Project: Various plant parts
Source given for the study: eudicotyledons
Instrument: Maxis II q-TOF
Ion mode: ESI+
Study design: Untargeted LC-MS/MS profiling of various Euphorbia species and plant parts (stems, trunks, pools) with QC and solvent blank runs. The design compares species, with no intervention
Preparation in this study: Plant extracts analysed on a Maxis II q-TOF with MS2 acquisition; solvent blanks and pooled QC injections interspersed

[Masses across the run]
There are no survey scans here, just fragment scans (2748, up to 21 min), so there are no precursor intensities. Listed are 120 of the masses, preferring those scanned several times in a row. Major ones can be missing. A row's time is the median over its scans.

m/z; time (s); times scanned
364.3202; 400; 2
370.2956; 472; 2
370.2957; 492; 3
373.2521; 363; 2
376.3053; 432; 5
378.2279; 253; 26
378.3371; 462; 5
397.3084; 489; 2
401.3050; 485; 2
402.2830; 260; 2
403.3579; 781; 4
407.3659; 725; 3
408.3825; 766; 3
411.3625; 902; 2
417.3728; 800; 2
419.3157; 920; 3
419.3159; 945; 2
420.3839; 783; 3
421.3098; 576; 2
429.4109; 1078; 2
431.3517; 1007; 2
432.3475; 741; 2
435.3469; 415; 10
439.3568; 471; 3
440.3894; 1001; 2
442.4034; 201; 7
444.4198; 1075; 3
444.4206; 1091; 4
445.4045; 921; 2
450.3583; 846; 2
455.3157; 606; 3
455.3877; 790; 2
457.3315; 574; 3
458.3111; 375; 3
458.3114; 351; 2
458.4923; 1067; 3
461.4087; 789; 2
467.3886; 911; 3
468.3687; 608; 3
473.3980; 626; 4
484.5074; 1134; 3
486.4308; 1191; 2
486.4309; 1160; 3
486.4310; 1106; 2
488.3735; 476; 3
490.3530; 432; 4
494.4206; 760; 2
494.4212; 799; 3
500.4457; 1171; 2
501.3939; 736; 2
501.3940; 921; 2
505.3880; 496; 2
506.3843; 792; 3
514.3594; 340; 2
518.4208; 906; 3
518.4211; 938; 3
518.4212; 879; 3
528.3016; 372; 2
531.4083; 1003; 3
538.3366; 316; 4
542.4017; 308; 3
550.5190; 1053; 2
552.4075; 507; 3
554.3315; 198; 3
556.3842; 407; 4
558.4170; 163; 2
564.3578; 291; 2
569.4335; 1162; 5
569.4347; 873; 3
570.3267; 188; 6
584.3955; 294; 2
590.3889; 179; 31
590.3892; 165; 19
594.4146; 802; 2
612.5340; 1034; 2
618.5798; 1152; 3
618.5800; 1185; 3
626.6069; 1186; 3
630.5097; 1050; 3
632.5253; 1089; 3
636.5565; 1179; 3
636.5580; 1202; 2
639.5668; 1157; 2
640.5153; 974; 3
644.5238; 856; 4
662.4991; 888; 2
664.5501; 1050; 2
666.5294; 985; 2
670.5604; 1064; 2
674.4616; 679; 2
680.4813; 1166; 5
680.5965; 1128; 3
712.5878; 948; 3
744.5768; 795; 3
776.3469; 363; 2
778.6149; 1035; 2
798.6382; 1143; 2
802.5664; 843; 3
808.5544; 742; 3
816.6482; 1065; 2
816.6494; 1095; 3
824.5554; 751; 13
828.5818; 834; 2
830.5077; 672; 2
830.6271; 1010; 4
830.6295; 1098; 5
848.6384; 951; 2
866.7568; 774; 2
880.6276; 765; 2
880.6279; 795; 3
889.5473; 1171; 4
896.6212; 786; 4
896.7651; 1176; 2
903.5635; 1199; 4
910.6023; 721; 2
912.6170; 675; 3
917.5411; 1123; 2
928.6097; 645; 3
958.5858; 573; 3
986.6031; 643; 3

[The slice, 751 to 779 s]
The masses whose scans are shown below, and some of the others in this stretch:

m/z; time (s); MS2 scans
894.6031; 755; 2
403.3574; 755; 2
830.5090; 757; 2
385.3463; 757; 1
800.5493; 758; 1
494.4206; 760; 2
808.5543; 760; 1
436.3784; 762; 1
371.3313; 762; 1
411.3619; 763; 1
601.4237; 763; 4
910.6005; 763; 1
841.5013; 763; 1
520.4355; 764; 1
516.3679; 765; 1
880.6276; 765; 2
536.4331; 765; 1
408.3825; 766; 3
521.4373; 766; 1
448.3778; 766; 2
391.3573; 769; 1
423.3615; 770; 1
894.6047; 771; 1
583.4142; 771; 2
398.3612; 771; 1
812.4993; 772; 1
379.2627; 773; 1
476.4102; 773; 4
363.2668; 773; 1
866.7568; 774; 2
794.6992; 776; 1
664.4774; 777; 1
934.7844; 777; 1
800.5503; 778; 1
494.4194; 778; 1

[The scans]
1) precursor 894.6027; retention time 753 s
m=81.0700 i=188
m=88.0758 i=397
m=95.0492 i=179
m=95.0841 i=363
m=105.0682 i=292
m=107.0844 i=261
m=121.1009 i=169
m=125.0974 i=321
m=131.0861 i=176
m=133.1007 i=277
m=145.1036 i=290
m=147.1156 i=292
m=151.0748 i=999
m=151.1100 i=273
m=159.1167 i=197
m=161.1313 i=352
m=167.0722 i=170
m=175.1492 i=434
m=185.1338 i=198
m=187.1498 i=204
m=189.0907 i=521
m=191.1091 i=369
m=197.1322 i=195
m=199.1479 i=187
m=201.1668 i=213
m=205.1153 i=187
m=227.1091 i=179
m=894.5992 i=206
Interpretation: Low-mass fragments fit 131.0861 C10H11+, 95.0492 C6H7O+, 88.0758 C4H10NO+, 81.0700 C6H9+. No confident formula. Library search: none.

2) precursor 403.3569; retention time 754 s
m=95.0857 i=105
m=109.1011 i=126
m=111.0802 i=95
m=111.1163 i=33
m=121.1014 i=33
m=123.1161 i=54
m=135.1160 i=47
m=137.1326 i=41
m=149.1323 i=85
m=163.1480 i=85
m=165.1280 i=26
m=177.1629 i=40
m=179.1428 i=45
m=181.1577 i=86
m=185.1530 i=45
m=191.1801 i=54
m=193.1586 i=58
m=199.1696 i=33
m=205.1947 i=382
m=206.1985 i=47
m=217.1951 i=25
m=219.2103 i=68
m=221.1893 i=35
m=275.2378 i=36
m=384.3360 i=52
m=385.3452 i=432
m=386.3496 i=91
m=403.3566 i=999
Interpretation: Composition C27H47O2+; not identified further. Confidence 1.00.
Peak assignments:
  403.3566 precursor
  385.3452 C27H45O+ loss of H2O
  275.2378 C19H31O+ loss of C8H16O
  221.1893 C15H25O+ loss of C12H22O
  219.2103 C16H27+ loss of C11H20O2
  217.1951 C16H25+ loss of C11H22O2
  205.1947 C15H25+ loss of C12H22O2
  199.1696 C12H23O2+
  193.1586 C13H21O+
  191.1801 C14H23+
  185.1530 C11H21O2+
  181.1577 C12H21O+
  179.1428 C12H19O+
  177.1629 C13H21+
  165.1280 C11H17O+
  137.1326 C10H17+
  111.1163 C8H15+
  111.0802 C7H11O+
  109.1011 C8H13+
  95.0857 C7H11+

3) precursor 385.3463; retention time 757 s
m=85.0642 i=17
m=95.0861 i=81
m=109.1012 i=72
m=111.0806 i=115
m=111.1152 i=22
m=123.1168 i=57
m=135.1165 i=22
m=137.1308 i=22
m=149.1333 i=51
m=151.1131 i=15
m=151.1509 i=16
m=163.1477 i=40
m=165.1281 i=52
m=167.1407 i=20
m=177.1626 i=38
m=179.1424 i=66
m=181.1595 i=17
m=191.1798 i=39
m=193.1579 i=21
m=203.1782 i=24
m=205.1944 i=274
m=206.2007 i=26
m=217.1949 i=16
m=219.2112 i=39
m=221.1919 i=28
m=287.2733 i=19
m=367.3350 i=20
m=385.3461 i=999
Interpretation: Ion formula probably C27H45O+. Confidence 0.75.
Peak assignments:
  385.3461 precursor
  367.3350 C27H43+ loss of H2O
  287.2733 C21H35+ loss of C6H10O
  219.2112 C16H27+ loss of C11H18O
  217.1949 C16H25+ loss of C11H20O
  205.1944 C15H25+ loss of C12H20O
  193.1579 C13H21O+ loss of C14H24
  191.1798 C14H23+ loss of C13H22O
  181.1595 C12H21O+
  179.1424 C12H19O+
  165.1281 C11H17O+
  111.0806 C7H11O+
  109.1012 C8H13+
  95.0861 C7H11+
  85.0642 C5H9O+

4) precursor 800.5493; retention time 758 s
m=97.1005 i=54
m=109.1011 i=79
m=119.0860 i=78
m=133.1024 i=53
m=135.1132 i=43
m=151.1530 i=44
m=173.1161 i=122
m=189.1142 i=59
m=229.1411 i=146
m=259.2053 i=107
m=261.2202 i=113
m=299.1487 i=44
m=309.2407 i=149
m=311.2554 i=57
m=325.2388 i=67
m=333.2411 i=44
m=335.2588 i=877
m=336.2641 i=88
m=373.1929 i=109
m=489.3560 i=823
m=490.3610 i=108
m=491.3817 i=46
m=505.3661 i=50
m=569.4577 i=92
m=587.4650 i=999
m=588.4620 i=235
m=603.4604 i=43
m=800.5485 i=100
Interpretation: Low-mass fragments fit 119.0860 C9H11+, 109.1011 C8H13+, 97.1005 C7H13+. No confident formula. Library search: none.

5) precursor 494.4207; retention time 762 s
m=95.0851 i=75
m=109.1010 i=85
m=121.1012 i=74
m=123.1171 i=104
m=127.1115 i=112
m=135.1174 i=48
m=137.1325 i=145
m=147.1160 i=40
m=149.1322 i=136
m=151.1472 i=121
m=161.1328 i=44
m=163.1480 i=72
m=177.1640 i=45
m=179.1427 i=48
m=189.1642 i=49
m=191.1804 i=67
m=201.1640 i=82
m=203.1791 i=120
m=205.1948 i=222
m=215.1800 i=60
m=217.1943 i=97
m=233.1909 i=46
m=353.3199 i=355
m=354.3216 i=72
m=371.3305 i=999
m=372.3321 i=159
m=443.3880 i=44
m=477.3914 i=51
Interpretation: Ion formula probably C30H56NO4+. This scan alone may not settle the call. Much of the strong signal is not assigned to this ion.

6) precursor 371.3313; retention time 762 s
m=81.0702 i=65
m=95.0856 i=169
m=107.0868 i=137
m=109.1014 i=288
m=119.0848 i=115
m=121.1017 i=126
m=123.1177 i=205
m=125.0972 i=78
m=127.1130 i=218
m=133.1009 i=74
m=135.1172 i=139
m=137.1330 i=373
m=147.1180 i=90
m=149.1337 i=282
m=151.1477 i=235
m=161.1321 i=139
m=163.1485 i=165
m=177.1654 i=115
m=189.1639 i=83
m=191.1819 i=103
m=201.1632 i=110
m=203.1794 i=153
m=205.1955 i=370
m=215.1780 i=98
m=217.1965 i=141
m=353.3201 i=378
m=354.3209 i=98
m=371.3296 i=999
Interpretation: Likely formula C26H42O ([M+H]+, ion C26H43O+). Confidence 0.80.
Peak assignments:
  371.3296 precursor
  353.3201 C26H41+ loss of H2O
  205.1955 C15H25+ loss of C11H18O
  201.1632 C15H21+ loss of C11H22O
  189.1639 C14H21+ loss of C12H22O
  151.1477 C11H19+
  137.1330 C10H17+
  119.0848 C9H11+
  109.1014 C8H13+
  95.0856 C7H11+
  81.0702 C6H9+

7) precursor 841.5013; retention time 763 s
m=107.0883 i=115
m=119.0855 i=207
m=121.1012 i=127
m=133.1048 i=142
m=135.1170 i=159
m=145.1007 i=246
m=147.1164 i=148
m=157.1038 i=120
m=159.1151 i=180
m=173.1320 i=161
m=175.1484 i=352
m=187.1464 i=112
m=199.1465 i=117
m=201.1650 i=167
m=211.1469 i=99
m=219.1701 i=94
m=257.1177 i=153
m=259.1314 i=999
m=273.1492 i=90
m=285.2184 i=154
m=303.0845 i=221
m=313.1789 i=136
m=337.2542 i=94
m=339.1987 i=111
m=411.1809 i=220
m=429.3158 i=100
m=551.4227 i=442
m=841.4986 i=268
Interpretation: Low-mass fragments fit 173.1320 C13H17+, 145.1007 C11H13+, 119.0855 C9H11+. No confident formula. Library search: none.

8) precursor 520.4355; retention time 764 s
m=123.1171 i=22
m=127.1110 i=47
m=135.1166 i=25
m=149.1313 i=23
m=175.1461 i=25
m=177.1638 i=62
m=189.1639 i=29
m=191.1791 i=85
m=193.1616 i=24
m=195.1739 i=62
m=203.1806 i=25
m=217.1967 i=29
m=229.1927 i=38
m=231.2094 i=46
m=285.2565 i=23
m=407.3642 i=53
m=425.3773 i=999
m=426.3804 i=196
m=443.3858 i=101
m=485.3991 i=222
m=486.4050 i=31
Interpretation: Likely formula C32H54O4 ([M+NH4]+, ion C32H58NO4+). Confidence 0.97. Class: Prenol lipids.
Peak assignments:
  485.3991 C32H53O3+ loss of H2O + NH3
  425.3773 C30H49O+
  195.1739 C13H23O+
  191.1791 C14H23+
  177.1638 C13H21+
  127.1110 C8H15O+

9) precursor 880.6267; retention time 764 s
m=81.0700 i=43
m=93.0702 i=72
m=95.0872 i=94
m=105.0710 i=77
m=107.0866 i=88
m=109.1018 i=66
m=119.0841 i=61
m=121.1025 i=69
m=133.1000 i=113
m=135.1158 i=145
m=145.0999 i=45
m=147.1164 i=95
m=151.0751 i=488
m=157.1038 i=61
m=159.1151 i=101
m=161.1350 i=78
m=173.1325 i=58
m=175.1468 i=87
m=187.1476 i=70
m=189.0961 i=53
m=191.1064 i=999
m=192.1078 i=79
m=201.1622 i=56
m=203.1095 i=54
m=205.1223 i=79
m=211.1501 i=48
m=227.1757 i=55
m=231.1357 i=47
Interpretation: Low-mass fragments fit 173.1325 C13H17+, 109.1018 C8H13+, 93.0702 C7H9+. No confident formula. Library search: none.

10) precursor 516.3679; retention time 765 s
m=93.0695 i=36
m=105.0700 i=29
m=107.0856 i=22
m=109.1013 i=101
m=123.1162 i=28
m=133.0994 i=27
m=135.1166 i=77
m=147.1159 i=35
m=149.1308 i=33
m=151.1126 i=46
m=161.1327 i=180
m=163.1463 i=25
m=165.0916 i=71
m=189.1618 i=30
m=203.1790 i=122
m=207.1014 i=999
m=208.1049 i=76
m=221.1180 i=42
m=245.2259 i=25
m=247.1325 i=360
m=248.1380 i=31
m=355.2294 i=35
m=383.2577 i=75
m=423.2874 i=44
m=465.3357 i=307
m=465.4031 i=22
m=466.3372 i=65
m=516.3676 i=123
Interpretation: Ion formula probably C31H50NO5+. Confidence 0.78.
Peak assignments:
  516.3676 precursor
  423.2874 C28H39O3+
  383.2577 C25H35O3+ loss of C6H15NO2
  247.1325 C15H19O3+
  221.1180 C13H17O3+
  207.1014 C12H15O3+
  165.0916 C10H13O2+
  151.1126 C10H15O+
  109.1013 C8H13+

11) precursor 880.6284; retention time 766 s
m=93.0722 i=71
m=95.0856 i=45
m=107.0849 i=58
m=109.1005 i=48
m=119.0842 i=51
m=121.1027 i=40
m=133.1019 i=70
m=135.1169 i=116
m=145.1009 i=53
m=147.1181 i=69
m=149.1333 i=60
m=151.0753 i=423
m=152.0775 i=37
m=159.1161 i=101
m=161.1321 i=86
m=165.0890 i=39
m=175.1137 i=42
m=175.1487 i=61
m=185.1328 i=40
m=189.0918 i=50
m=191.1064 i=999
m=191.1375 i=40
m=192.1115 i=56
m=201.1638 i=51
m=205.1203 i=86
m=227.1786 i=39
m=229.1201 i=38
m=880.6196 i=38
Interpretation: Low-mass fragments fit 145.1009 C11H13+, 107.0849 C8H11+. No confident formula. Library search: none.

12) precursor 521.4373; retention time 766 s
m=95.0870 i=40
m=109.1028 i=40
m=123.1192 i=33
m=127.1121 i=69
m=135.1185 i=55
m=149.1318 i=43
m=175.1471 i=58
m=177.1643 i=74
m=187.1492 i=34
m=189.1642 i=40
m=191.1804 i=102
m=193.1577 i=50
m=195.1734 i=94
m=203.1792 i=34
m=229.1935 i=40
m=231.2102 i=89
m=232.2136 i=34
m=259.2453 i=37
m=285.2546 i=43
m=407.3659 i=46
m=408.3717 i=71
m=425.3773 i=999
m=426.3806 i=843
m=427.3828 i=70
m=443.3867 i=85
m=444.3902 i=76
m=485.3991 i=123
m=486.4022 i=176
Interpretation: Ion formula probably C32H58NO4+. The selected precursor is its M+1 isotope peak. Confidence 0.53.

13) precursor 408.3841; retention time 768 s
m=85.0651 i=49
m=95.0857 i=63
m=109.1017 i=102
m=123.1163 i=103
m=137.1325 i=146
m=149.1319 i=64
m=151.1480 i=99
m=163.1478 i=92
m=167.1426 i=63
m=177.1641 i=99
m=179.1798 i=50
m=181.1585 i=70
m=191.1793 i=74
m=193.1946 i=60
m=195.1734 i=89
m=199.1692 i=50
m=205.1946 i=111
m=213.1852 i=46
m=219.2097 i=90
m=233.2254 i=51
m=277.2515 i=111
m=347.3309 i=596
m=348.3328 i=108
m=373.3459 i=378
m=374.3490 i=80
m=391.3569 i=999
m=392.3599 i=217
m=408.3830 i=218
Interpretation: Likely formula C26H46O2 ([M+NH4]+, ion C26H50NO2+). Confidence 0.85.
Peak assignments:
  408.3830 precursor
  391.3569 C26H47O2+ loss of NH3
  373.3459 C26H45O+ loss of H2O + NH3
  347.3309 C24H43O+ loss of C2H7NO
  277.2515 C19H33O+ loss of C7H17NO
  233.2254 C17H29+ loss of C9H21NO2
  219.2097 C16H27+ loss of C10H23NO2
  213.1852 C13H25O2+ loss of C13H25N
  205.1946 C15H25+
  199.1692 C12H23O2+
  195.1734 C13H23O+
  193.1946 C14H25+
  191.1793 C14H23+
  181.1585 C12H21O+
  179.1798 C13H23+
  177.1641 C13H21+
  167.1426 C11H19O+
  151.1480 C11H19+
  137.1325 C10H17+
  109.1017 C8H13+
  95.0857 C7H11+
  85.0651 C5H9O+

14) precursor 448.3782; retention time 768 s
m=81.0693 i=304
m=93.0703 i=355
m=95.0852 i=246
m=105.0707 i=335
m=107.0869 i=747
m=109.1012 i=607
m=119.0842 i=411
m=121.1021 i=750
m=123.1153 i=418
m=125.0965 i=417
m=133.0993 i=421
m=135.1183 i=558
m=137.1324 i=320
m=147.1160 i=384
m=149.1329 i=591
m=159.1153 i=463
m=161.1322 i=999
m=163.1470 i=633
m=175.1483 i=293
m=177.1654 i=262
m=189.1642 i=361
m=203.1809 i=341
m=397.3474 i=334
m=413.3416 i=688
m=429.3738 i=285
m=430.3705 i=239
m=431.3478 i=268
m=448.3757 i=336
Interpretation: Composition C28H50NO3+; not identified further.

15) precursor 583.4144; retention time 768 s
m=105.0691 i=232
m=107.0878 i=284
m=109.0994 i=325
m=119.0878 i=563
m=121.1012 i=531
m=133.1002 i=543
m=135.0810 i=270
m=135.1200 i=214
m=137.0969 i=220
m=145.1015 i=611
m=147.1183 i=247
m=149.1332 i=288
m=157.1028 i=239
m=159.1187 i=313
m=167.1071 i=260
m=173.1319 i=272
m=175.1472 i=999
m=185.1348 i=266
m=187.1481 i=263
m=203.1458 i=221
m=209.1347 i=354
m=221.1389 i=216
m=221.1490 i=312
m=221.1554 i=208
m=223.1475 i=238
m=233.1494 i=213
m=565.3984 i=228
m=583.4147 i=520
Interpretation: Composition C40H55O3+; not identified further.

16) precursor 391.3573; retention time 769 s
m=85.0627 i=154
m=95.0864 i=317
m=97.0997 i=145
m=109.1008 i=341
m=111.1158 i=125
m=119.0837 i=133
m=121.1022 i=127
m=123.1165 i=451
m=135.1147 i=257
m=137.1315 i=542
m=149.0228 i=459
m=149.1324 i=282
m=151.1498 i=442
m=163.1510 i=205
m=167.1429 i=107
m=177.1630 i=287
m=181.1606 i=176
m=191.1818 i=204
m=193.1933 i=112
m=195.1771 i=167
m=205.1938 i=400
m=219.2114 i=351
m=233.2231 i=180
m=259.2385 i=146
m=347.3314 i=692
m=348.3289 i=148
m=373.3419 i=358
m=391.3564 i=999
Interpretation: Elutes with scan 13, and together they fit one molecule, C26H46O2, as [M+NH4]+ there and [M+H]+ here. A weak lead: FA 26:3, C26H46O2, [M+H]+.

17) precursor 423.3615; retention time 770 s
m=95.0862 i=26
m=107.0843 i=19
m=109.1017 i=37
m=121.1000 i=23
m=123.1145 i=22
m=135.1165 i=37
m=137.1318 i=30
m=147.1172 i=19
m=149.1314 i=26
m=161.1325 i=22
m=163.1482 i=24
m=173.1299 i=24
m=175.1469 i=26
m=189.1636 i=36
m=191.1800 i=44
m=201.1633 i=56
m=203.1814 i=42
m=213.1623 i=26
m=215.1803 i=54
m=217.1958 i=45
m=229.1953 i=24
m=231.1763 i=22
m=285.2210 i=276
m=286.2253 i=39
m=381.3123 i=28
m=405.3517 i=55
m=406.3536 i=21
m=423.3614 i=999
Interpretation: Composition C30H47O+; not identified further. Confidence 1.00.
Peak assignments:
  423.3614 precursor
  405.3517 C30H45+ loss of H2O
  285.2210 C20H29O+ loss of C10H18
  229.1953 C17H25+ loss of C13H22O
  217.1958 C16H25+
  215.1803 C16H23+
  201.1633 C15H21+
  191.1800 C14H23+
  189.1636 C14H21+
  137.1318 C10H17+
  109.1017 C8H13+
  95.0862 C7H11+

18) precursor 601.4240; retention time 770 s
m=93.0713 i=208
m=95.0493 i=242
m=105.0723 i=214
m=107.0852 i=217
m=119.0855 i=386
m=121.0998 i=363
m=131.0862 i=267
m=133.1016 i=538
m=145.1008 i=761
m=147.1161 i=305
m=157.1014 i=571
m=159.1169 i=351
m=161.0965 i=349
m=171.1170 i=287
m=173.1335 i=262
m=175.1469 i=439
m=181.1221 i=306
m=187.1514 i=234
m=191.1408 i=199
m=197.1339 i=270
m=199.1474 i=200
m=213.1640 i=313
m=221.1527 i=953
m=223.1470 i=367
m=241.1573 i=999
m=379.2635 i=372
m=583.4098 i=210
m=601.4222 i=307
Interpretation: Composition C40H57O4+; not identified further. Confidence 1.00. Class: Prenol lipids.
Peak assignments:
  601.4222 precursor
  379.2635 C26H35O2+
  221.1527 C14H21O2+
  213.1640 C16H21+
  199.1474 C15H19+
  181.1221 C11H17O2+
  171.1170 C13H15+
  161.0965 C11H13O+
  157.1014 C12H13+
  145.1008 C11H13+
  131.0862 C10H11+
  119.0855 C9H11+
  107.0852 C8H11+
  95.0493 C6H7O+

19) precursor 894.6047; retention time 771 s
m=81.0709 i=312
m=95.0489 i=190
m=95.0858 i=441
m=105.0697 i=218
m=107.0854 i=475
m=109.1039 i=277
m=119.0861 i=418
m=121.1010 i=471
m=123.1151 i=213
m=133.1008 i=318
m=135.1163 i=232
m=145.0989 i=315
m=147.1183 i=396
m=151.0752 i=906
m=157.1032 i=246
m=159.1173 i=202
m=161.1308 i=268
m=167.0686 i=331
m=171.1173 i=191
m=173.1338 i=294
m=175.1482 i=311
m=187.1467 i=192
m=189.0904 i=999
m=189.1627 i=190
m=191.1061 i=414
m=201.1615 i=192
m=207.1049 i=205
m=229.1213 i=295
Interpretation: Low-mass fragments fit 171.1173 C13H15+, 119.0861 C9H11+, 107.0854 C8H11+, 105.0697 C8H9+, 95.0858 C7H11+. No confident formula. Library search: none.

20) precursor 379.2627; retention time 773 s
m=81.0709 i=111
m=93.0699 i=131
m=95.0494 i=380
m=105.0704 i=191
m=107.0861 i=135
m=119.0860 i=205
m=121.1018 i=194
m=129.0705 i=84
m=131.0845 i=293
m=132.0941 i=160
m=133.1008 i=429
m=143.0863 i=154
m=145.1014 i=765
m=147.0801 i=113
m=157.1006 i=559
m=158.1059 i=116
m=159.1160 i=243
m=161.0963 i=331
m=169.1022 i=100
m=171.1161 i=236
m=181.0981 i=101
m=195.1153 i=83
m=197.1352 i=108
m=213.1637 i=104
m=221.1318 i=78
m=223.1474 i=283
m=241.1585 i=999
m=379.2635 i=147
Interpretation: Composition C26H35O2+; not identified further. Confidence 0.96.
Peak assignments:
  379.2635 precursor
  241.1585 C17H21O+ loss of C9H14O
  223.1474 C17H19+ loss of C9H16O2
  221.1318 C17H17+ loss of C9H18O2
  213.1637 C16H21+ loss of C10H14O2
  171.1161 C13H15+
  161.0963 C11H13O+
  157.1006 C12H13+
  147.0801 C10H11O+
  145.1014 C11H13+
  143.0863 C11H11+
  132.0941 C10H12+•
  131.0845 C10H11+
  129.0705 C10H9+
  119.0860 C9H11+
  107.0861 C8H11+
  105.0704 C8H9+
  95.0494 C6H7O+
  93.0699 C7H9+

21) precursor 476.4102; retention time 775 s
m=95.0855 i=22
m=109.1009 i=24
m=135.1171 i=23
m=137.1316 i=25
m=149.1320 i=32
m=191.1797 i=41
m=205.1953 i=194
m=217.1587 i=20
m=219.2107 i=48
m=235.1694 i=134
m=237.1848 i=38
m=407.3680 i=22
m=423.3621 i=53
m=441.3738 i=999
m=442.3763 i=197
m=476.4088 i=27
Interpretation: Likely formula C30H50O3 ([M+NH4]+, ion C30H54NO3+). Confidence 0.98.
Peak assignments:
  476.4088 precursor
  441.3738 C30H49O2+ loss of H2O + NH3
  423.3621 C30H47O+ loss of 2 H2O + NH3
  235.1694 C15H23O2+
  219.2107 C16H27+
  205.1953 C15H25+
  191.1797 C14H23+

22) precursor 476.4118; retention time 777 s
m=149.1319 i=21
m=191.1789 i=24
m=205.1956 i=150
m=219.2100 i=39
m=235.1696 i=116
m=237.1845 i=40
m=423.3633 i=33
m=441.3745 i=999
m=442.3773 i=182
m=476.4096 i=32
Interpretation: Likely formula C30H50O3 ([M+NH4]+, ion C30H54NO3+). Confidence 0.97.
Peak assignments:
  476.4096 precursor
  441.3745 C30H49O2+ loss of H2O + NH3
  235.1696 C15H23O2+
  205.1956 C15H25+

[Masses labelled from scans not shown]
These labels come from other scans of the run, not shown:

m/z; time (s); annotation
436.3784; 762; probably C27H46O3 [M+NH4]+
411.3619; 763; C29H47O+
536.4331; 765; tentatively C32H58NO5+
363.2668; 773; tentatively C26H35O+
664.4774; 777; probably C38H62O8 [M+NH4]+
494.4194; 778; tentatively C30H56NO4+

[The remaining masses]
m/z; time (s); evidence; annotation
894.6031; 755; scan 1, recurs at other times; unassigned (perhaps background, or a peak's tail)
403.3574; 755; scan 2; C27H47O2+
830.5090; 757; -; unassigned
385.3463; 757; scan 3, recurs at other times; tentatively C27H45O+ (perhaps background, or a peak's tail)
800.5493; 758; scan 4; unassigned
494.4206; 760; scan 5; tentatively C30H56NO4+ (the spectrum may be mixed)
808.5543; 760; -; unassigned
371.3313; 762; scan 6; probably C26H42O [M+H]+
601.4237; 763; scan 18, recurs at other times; C40H57O4+ (perhaps background, or a peak's tail)
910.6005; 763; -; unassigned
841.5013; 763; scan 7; unassigned
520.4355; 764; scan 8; probably C32H54O4 [M+NH4]+
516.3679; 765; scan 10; tentatively C31H50NO5+
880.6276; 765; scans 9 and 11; unassigned
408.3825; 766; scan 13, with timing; probably [M+NH4]+ of the molecule that gives 391.3573 (tentatively FA 26:3)
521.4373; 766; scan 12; perhaps an isotope peak of C32H58NO4+
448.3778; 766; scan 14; probably C28H50NO3+
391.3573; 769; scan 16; tentatively FA 26:3, C26H46O2 [M+H]+
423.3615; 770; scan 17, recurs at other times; C30H47O+ (perhaps background, or a peak's tail)
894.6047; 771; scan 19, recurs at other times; unassigned (perhaps background, or a peak's tail)
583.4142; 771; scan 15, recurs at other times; probably C40H55O3+ (perhaps background, or a peak's tail)
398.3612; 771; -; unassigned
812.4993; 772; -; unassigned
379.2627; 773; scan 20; C26H35O2+
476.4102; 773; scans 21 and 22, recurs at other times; probably C30H50O3 [M+NH4]+ (perhaps background, or a peak's tail)
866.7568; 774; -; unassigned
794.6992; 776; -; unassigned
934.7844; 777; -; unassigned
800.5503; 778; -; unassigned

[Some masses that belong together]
- At 769 s, 2 masses probably come from one molecule, tentatively FA 26:3 (C26H46O2): 391.3573 [M+H]+ and 408.3825 [M+NH4]+.